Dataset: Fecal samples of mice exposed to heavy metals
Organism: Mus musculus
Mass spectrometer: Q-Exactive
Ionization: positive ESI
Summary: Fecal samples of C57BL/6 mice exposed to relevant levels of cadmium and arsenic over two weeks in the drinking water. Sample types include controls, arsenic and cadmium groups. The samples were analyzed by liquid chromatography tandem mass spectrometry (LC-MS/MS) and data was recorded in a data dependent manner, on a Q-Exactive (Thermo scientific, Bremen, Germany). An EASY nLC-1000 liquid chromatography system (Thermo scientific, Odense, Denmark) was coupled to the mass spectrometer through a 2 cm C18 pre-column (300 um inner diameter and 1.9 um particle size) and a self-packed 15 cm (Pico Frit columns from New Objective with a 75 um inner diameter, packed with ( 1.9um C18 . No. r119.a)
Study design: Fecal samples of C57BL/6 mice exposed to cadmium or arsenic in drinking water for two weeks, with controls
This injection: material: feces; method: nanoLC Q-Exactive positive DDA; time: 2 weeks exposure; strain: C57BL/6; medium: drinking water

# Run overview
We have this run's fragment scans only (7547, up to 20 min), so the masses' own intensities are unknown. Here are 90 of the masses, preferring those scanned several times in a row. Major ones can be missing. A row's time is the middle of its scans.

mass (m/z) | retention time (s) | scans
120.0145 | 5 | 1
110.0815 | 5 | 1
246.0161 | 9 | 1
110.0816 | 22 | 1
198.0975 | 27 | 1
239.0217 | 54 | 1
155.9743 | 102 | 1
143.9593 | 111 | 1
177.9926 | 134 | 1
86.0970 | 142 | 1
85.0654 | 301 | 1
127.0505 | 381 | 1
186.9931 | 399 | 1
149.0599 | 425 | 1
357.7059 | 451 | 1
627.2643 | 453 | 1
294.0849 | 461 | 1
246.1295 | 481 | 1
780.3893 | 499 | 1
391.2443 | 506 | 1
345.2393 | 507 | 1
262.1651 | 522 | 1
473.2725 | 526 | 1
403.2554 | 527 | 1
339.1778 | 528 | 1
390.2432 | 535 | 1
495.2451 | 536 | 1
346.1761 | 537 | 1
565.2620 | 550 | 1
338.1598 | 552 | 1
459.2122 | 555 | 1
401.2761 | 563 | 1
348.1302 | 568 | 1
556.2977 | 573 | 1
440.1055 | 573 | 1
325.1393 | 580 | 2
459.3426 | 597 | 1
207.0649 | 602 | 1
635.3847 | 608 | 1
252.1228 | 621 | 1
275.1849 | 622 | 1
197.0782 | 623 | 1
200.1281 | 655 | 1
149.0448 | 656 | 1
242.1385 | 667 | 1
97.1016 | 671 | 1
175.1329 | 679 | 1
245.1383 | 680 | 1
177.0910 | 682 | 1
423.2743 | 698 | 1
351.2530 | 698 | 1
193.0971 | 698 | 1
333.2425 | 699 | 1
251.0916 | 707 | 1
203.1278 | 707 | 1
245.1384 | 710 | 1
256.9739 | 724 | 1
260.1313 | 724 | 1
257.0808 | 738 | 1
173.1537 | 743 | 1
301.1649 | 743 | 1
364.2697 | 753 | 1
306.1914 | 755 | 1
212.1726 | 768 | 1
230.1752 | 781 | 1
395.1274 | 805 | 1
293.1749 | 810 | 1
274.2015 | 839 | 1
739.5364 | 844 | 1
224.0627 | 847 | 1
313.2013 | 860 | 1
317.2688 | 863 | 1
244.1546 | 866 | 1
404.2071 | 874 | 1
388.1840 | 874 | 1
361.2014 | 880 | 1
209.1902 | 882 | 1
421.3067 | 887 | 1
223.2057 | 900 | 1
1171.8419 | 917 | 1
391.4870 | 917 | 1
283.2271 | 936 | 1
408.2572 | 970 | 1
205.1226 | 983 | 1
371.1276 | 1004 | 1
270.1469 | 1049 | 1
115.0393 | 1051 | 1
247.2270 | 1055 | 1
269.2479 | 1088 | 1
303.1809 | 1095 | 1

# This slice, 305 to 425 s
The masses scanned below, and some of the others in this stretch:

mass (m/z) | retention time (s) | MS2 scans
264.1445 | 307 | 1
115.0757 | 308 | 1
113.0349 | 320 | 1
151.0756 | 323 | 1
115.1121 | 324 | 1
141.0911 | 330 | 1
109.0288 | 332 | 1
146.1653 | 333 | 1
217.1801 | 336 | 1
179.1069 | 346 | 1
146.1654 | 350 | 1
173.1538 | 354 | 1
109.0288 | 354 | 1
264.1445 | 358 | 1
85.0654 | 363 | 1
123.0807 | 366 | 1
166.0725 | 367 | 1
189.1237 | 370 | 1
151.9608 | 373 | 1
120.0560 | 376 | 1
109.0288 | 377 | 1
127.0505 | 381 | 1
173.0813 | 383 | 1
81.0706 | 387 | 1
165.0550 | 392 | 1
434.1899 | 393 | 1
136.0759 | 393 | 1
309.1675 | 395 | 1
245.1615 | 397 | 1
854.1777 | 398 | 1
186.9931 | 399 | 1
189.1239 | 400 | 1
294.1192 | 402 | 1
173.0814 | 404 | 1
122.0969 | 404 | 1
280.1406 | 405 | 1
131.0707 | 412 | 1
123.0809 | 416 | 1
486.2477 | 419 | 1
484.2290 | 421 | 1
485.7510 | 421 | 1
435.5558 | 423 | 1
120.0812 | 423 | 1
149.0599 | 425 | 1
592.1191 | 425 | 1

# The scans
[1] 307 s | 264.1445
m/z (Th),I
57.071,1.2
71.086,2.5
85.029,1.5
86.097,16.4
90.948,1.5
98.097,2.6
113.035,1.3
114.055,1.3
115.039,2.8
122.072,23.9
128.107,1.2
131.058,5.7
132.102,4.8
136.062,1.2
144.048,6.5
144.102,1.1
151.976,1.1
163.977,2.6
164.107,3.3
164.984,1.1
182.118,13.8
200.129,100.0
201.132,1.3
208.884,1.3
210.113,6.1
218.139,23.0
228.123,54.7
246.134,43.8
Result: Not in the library, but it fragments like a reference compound (CC(C)CC(NC(C=O)C(O)C(O)C(O)CO)C(=O)O) offset by -30.0106 = -CH2O. That gives C11H21NO6 ([M+H]+). The formula is firmer than the structure.
Peak assignments:
- 71.086: C5H11+
- 85.029: C4H5O2+
- 86.097: C5H12N+
- 98.097: C6H12N+
- 114.055: C5H8NO2+
- 128.107: C7H14NO+
- 132.102: C6H14NO2+
- 144.102: C7H14NO2+
- 164.107: C10H14NO+
- 182.118: C10H16NO2+
- 200.129: C10H18NO3+ (CH2O2 + H2O lost)
- 210.113: C11H16NO3+ (3 H2O lost)
- 218.139: C10H20NO4+ (CH2O2 lost)
- 228.123: C11H18NO4+ (2 H2O lost)
- 246.134: C11H20NO5+ (H2O lost)

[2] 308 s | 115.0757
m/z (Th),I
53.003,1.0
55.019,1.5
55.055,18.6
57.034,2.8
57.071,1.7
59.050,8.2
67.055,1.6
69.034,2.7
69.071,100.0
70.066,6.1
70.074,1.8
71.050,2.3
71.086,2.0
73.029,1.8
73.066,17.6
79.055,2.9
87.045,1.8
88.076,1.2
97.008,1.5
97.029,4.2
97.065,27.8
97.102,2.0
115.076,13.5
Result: Likely formula C6H10O2 ([M+H]+, ion C6H11O2+). Estimated probability 0.99. Likely class: Lactones.
Peak assignments:
- 55.055: C4H7+ (C2H4O2 lost)
- 59.050: C3H7O+ (C3H4O lost)
- 69.071: C5H9+ (CH2O2 lost)
- 73.066: C4H9O+ (C2H2O lost)
- 97.065: C6H9O+ (H2O lost)
- 115.076: C6H11O2+ precursor

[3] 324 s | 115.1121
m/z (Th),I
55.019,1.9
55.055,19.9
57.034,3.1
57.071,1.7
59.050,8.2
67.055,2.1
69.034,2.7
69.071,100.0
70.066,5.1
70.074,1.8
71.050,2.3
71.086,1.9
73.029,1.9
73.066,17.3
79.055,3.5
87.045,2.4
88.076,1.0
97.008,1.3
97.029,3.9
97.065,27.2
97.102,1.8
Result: Likely formula C7H14O ([M+H]+, ion C7H15O+). Estimated probability 0.94. Likely class: Organooxygen compounds.
Peak assignments:
- 55.055: C4H7+ (C3H8O lost)
- 59.050: C3H7O+ (C4H8 lost)
- 69.071: C5H9+ (C2H6O lost)
- 73.066: C4H9O+ (C3H6 lost)

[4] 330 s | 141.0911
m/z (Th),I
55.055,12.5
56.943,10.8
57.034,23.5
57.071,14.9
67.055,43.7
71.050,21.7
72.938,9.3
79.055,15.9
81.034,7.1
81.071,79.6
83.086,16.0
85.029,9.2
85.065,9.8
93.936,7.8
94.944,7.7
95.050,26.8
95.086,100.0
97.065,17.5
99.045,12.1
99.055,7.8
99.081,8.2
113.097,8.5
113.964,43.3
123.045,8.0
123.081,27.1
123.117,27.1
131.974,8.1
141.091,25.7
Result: Likely formula C8H12O2 ([M+H]+, ion C8H13O2+). Estimated probability 0.87.
Peak assignments:
- 55.055: C4H7+ (C4H6O2 lost)
- 57.034: C3H5O+ (C5H8O lost)
- 57.071: C4H9+ (C4H4O2 lost)
- 67.055: C5H7+ (C3H6O2 lost)
- 71.050: C4H7O+ (C4H6O lost)
- 79.055: C6H7+ (C2H6O2 lost)
- 81.034: C5H5O+ (C3H8O lost)
- 81.071: C6H9+ (C2H4O2 lost)
- 83.086: C6H11+ (C2H2O2 lost)
- 85.029: C4H5O2+ (C4H8 lost)
- 85.065: C5H9O+ (C3H4O lost)
- 95.050: C6H7O+ (C2H6O lost)
- 95.086: C7H11+ (CH2O2 lost)
- 97.065: C6H9O+ (C2H4O lost)
- 99.045: C5H7O2+ (C3H6 lost)
- 99.081: C6H11O+ (C2H2O lost)
- 113.097: C7H13O+ (CO lost)
- 123.081: C8H11O+ (H2O lost)
- 141.091: C8H13O2+ precursor

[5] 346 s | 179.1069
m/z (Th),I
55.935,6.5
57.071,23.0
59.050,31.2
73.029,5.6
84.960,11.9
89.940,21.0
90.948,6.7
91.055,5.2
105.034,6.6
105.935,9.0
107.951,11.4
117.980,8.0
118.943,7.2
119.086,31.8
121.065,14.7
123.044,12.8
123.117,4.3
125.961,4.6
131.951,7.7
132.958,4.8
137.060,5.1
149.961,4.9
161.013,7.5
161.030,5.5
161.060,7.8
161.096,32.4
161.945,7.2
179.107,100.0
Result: Likely formula C11H14O2 ([M+H]+, ion C11H15O2+). Estimated probability 0.94.
Peak assignments:
- 57.071: C4H9+
- 59.050: C3H7O+
- 73.029: C3H5O2+
- 91.055: C7H7+ (C4H8O2 lost)
- 105.034: C7H5O+ (C4H10O lost)
- 119.086: C9H11+ (C2H4O2 lost)
- 121.065: C8H9O+ (C3H6O lost)
- 123.044: C7H7O2+ (C4H8 lost)
- 123.117: C9H15+ (C2O2 lost)
- 137.060: C8H9O2+ (C3H6 lost)
- 161.096: C11H13O+ (H2O lost)
- 179.107: C11H15O2+ precursor
Structure candidates for C11H14O2 [M+H]+, most likely first:
- 4-tert-Butylbenzoic acid, CC(C)(C)c1ccc(C(=O)O)cc1 10%
- 1-[4-(2-hydroxypropan-2-yl)phenyl]ethanone, CC(=O)c1ccc(C(C)(C)O)cc1 3%
- 2-tert-butylbenzoic acid, CC(C)(C)c1ccccc1C(=O)O 3%
- not listed 84%

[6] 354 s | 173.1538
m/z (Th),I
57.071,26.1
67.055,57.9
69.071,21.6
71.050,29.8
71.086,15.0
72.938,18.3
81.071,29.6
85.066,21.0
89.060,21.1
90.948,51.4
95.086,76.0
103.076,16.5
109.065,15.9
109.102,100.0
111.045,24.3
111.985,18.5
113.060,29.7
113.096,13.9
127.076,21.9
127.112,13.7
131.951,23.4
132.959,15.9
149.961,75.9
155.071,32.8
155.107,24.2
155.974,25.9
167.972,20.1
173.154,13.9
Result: Likely formula C10H20O2 ([M+H]+, ion C10H21O2+). Estimated probability 0.91.
Peak assignments:
- 57.071: C4H9+
- 67.055: C5H7+
- 69.071: C5H9+
- 71.050: C4H7O+
- 71.086: C5H11+
- 81.071: C6H9+
- 85.066: C5H9O+ (C5H12O lost)
- 95.086: C7H11+
- 103.076: C5H11O2+ (C5H10 lost)
- 109.102: C8H13+
- 113.096: C7H13O+ (C3H8O lost)
- 127.112: C8H15O+ (C2H6O lost)
- 173.154: C10H21O2+ precursor
Structure candidates for C10H20O2 [M+H]+, most likely first:
- Terpin, CC1(O)CCC(C(C)(C)O)CC1 11%
- not listed 89%

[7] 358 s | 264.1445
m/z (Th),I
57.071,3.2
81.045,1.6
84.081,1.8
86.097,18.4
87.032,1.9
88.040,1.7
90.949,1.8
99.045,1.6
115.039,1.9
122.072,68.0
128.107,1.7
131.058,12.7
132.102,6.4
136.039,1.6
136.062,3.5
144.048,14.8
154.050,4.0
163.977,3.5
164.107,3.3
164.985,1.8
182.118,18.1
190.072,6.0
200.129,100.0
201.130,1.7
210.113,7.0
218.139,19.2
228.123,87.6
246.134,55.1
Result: Likely formula C11H21NO6 ([M+H]+, ion C11H22NO6+). Estimated probability 0.97.
Peak assignments:
- 86.097: C5H12N+
- 132.102: C6H14NO2+
- 182.118: C10H16NO2+
- 190.072: C7H12NO5+ (C4H10O lost)
- 200.129: C10H18NO3+ (CH2O2 + H2O lost)
- 210.113: C11H16NO3+ (3 H2O lost)
- 218.139: C10H20NO4+ (CH2O2 lost)
- 228.123: C11H18NO4+ (2 H2O lost)
- 246.134: C11H20NO5+ (H2O lost)
Structure candidates for C11H21NO6 [M+H]+, most likely first:
- CC(C)CC(NCC(=O)C(O)C(O)CO)C(=O)O 11%
- CC(C)CC(NCC1(O)OCC(O)C1O)C(=O)O (in silico) 6%
- not listed 83%

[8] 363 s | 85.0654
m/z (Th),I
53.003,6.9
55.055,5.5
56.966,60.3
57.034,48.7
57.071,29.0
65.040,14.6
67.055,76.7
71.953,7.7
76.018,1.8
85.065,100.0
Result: Likely formula C5H8O ([M+H]+, ion C5H9O+). Estimated probability 0.98.
Peak assignments:
- 55.055: C4H7+ (CH2O lost)
- 57.034: C3H5O+ (C2H4 lost)
- 57.071: C4H9+ (CO lost)
- 67.055: C5H7+ (H2O lost)
- 85.065: C5H9O+ precursor
Structure candidates for C5H8O [M+H]+, most likely first:
- Cyclopentanone, O=C1CCCC1 42%
- not listed 58%

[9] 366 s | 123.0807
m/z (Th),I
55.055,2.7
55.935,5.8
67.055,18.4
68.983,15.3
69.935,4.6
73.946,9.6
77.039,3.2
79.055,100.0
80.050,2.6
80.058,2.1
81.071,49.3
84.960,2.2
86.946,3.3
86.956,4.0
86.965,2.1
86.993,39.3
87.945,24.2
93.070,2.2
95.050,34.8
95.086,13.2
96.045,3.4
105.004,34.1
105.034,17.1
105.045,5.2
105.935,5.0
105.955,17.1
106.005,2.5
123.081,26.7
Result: Likely formula C8H10O ([M+H]+, ion C8H11O+). Estimated probability 0.98.
Peak assignments:
- 67.055: C5H7+ (C3H4O lost)
- 79.055: C6H7+ (C2H4O lost)
- 81.071: C6H9+ (C2H2O lost)
- 95.050: C6H7O+ (C2H4 lost)
- 95.086: C7H11+ (CO lost)
- 123.081: C8H11O+ precursor

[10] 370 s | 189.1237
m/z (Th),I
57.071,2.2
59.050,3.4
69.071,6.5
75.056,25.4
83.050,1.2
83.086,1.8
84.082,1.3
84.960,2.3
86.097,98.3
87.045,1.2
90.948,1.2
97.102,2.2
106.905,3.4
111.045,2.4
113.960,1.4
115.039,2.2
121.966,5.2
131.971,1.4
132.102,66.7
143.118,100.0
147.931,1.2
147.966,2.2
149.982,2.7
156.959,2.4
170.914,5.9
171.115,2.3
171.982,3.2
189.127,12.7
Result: Likely formula C8H16N2O3 ([M+H]+, ion C8H17N2O3+). Estimated probability 0.95.
Peak assignments:
- 69.071: C5H9+
- 75.056: C2H7N2O+
- 86.097: C5H12N+
- 132.102: C6H14NO2+ (C2H3NO lost)
- 143.118: C7H15N2O+ (CH2O2 lost)
Structure candidates for C8H16N2O3 [M+H]+, most likely first:
- Gly-Ile, CCC(C)C(NC(=O)CN)C(=O)O 15%
- Gly-Leu, CC(C)CC(NC(=O)CN)C(=O)O 12%
- not listed 73%

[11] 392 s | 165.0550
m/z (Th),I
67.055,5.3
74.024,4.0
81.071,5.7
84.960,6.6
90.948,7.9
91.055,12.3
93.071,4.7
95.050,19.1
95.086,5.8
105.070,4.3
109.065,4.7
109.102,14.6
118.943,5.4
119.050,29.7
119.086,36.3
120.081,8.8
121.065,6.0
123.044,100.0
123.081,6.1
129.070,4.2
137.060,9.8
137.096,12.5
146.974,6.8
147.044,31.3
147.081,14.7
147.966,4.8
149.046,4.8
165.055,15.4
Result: Ion formula C9H9O3+; adduct and structure open. Estimated probability 1.00.
Peak assignments:
- 67.055: C5H7+ (C4H2O3 lost)
- 81.071: C6H9+ (C3O3 lost)
- 91.055: C7H7+ (C2H2O3 lost)
- 93.071: C7H9+ (C2O3 lost)
- 95.050: C6H7O+ (C3H2O2 lost)
- 109.065: C7H9O+ (C2O2 lost)
- 119.050: C8H7O+ (CH2O2 lost)
- 121.065: C8H9O+ (CO2 lost)
- 123.044: C7H7O2+ (C2H2O lost)
- 137.060: C8H9O2+ (CO lost)
- 147.044: C9H7O2+ (H2O lost)
- 165.055: C9H9O3+ precursor

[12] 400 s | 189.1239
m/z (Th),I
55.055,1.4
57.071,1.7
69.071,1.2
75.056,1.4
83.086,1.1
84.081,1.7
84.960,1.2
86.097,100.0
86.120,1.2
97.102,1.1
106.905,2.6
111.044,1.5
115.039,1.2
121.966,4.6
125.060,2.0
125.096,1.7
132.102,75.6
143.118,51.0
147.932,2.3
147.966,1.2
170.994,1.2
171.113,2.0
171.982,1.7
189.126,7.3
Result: Likely formula C8H16N2O3 ([M+H]+, ion C8H17N2O3+). Estimated probability 0.98. Likely class: Carboxylic acids and derivatives.
Peak assignments:
- 86.097: C5H12N+
- 132.102: C6H14NO2+ (C2H3NO lost)
- 143.118: C7H15N2O+ (CH2O2 lost)
- 189.126: C8H17N2O3+ precursor

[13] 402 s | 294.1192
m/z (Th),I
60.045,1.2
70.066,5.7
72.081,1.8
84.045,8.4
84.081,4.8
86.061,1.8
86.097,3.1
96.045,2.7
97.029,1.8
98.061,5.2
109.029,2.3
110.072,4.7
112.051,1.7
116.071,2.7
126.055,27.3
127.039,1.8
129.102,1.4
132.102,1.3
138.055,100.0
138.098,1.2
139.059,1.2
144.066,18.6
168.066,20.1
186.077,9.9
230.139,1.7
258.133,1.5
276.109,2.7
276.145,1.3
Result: Putatively N-Acetylmuramic Acid (C11H19NO8, [M+H]+): O(C(C)C(=O)O)C1C(O)C(CO)OC(O)C1N=C(C)O.
Peak assignments:
- 60.045: C2H6NO+
- 84.045: C4H6NO+
- 96.045: C5H6NO+
- 97.029: C5H5O2+
- 98.061: C5H8NO+
- 109.029: C6H5O2+
- 126.055: C6H8NO2+
- 127.039: C6H7O3+
- 138.055: C7H8NO2+
- 144.066: C6H10NO3+
- 168.066: C8H10NO3+
- 186.077: C8H12NO4+
- 276.109: C11H18NO7+ (H2O lost)

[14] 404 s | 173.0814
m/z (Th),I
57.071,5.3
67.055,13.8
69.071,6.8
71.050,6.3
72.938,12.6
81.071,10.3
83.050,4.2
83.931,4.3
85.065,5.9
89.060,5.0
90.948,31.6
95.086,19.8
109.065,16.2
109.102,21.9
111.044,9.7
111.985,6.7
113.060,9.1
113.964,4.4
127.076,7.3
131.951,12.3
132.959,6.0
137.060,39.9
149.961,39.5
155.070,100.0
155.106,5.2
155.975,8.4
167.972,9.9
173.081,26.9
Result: Ion formula C8H13O4+; adduct and structure open. Possibly formed in the source. Estimated probability 0.93.
Peak assignments:
- 57.071: C4H9+
- 67.055: C5H7+
- 69.071: C5H9+
- 71.050: C4H7O+
- 81.071: C6H9+ (C2H4O4 lost)
- 83.050: C5H7O+ (C3H6O3 lost)
- 85.065: C5H9O+ (C3H4O3 lost)
- 89.060: C4H9O2+ (C4H4O2 lost)
- 95.086: C7H11+ (CH2O4 lost)
- 109.065: C7H9O+ (CH2O2 + H2O lost)
- 111.044: C6H7O2+ (C2H6O2 lost)
- 113.060: C6H9O2+ (C2H4O2 lost)
- 127.076: C7H11O2+ (CH2O2 lost)
- 137.060: C8H9O2+ (2 H2O lost)
- 155.070: C8H11O3+ (H2O lost)
- 173.081: C8H13O4+ precursor

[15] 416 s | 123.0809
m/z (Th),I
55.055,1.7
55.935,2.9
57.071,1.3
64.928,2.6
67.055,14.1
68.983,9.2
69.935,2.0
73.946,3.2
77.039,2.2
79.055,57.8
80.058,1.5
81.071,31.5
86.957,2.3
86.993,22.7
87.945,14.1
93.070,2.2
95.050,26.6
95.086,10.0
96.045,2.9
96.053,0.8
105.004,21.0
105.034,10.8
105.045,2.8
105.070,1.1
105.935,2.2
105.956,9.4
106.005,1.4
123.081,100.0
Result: Likely formula C8H10O ([M+H]+, ion C8H11O+). Estimated probability 0.98.
Peak assignments:
- 67.055: C5H7+ (C3H4O lost)
- 79.055: C6H7+ (C2H4O lost)
- 81.071: C6H9+ (C2H2O lost)
- 95.050: C6H7O+ (C2H4 lost)
- 95.086: C7H11+ (CO lost)
- 123.081: C8H11O+ precursor
Structure candidates for C8H10O [M+H]+, most likely first:
- 1-Phenylethanol, CC(O)c1ccccc1 6%
- 4-Ethylphenol, CCc1ccc(O)cc1 4%
- not listed 90%

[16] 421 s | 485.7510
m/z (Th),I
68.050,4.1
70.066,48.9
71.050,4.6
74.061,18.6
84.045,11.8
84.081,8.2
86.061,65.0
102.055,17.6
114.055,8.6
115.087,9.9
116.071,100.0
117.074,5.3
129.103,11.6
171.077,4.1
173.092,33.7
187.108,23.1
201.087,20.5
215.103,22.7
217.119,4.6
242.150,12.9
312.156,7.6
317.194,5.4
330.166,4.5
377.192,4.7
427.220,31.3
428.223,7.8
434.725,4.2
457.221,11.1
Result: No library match. Formula: undetermined. By mass alone: 173.092 C7H13N2O3+, 116.071 C5H10NO2+, 115.087 C5H11N2O+, 114.055 C5H8NO2+, 102.055 C4H8NO2+, 86.061 C4H8NO+, 84.081 C5H10N+, 84.045 C4H6NO+, 74.061 C3H8NO+, 70.066 C4H8N+. Commonly read as 70.066 (proline immonium), though other structures fit.

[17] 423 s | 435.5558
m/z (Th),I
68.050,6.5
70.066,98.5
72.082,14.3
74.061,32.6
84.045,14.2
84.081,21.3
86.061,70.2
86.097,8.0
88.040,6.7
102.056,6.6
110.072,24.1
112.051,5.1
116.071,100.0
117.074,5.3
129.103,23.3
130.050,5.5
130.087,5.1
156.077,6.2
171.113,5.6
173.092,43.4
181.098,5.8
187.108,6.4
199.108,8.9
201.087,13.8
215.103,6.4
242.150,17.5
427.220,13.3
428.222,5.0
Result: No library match. Formula: undetermined. By mass alone: 173.092 C7H13N2O3+, 156.077 C6H10N3O2+, 130.050 C5H8NO3+, 129.103 C6H13N2O+, 116.071 C5H10NO2+, 112.051 C4H6N3O+, 110.072 C5H8N3+, 102.056 C4H8NO2+, 88.040 C3H6NO2+, 86.097 C5H12N+, 86.061 C4H8NO+, 84.081 C5H10N+, 84.045 C4H6NO+, 74.061 C3H8NO+, 72.082 C4H10N+, 70.066 C4H8N+, 68.050 C4H6N+. Commonly read as 110.072 (histidine immonium), 84.081 (lysine or pipecolate immonium), 70.066 (proline immonium), though other structures fit.

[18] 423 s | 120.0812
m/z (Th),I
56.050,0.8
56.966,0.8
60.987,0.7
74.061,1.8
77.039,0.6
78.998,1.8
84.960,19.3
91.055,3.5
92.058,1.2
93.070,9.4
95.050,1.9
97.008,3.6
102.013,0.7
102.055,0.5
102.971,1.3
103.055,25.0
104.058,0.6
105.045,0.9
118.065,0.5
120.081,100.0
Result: Ion formula C8H10N+; adduct and structure open. Estimated probability 0.93.
Peak assignments:
- 91.055: C7H7+ (CH3N lost)
- 93.070: C7H9+ (HCN lost)
- 103.055: C8H7+ (NH3 lost)
- 120.081: C8H10N+ precursor

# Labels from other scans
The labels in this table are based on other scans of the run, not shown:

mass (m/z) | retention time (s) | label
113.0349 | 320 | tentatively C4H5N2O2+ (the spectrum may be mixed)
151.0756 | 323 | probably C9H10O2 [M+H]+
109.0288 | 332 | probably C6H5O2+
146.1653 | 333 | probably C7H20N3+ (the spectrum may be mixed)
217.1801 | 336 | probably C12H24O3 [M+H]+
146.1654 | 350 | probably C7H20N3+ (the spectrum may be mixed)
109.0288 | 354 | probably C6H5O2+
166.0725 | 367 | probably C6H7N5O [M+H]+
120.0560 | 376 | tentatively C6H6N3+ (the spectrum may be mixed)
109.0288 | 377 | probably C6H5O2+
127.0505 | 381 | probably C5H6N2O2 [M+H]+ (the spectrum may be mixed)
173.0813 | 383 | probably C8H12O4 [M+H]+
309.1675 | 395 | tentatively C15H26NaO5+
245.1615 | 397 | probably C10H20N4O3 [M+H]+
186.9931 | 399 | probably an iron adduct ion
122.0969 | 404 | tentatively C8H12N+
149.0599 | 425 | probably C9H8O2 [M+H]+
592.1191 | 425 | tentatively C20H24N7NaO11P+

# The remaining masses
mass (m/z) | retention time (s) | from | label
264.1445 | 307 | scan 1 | probably C11H21NO6 [M+H]+
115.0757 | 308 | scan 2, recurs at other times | probably C6H10O2 [M+H]+ (perhaps background, or a peak's tail)
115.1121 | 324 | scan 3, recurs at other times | probably C7H14O [M+H]+ (perhaps background, or a peak's tail)
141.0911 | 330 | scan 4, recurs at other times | probably C8H12O2 [M+H]+ (perhaps background, or a peak's tail)
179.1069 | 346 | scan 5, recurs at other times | probably C11H14O2 [M+H]+ (perhaps background, or a peak's tail)
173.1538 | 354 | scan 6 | probably C10H20O2 [M+H]+
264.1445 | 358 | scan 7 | probably C11H21NO6 [M+H]+
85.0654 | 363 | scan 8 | probably C5H8O [M+H]+
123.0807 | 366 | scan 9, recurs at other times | probably C8H10O [M+H]+ (perhaps background, or a peak's tail)
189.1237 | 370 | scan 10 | probably C8H16N2O3 [M+H]+
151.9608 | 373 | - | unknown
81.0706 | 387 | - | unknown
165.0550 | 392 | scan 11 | C9H9O3+
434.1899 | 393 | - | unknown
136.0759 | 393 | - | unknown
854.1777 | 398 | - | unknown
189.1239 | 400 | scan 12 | probably C8H16N2O3 [M+H]+
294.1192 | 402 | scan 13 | putatively N-Acetylmuramic Acid, C11H19NO8 [M+H]+
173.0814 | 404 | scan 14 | C8H13O4+
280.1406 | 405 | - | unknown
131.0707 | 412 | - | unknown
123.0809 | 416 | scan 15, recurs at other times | probably C8H10O [M+H]+ (perhaps background, or a peak's tail)
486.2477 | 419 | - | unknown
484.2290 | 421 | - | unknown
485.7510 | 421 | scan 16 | unknown
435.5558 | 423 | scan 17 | unknown
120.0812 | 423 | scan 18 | C8H10N+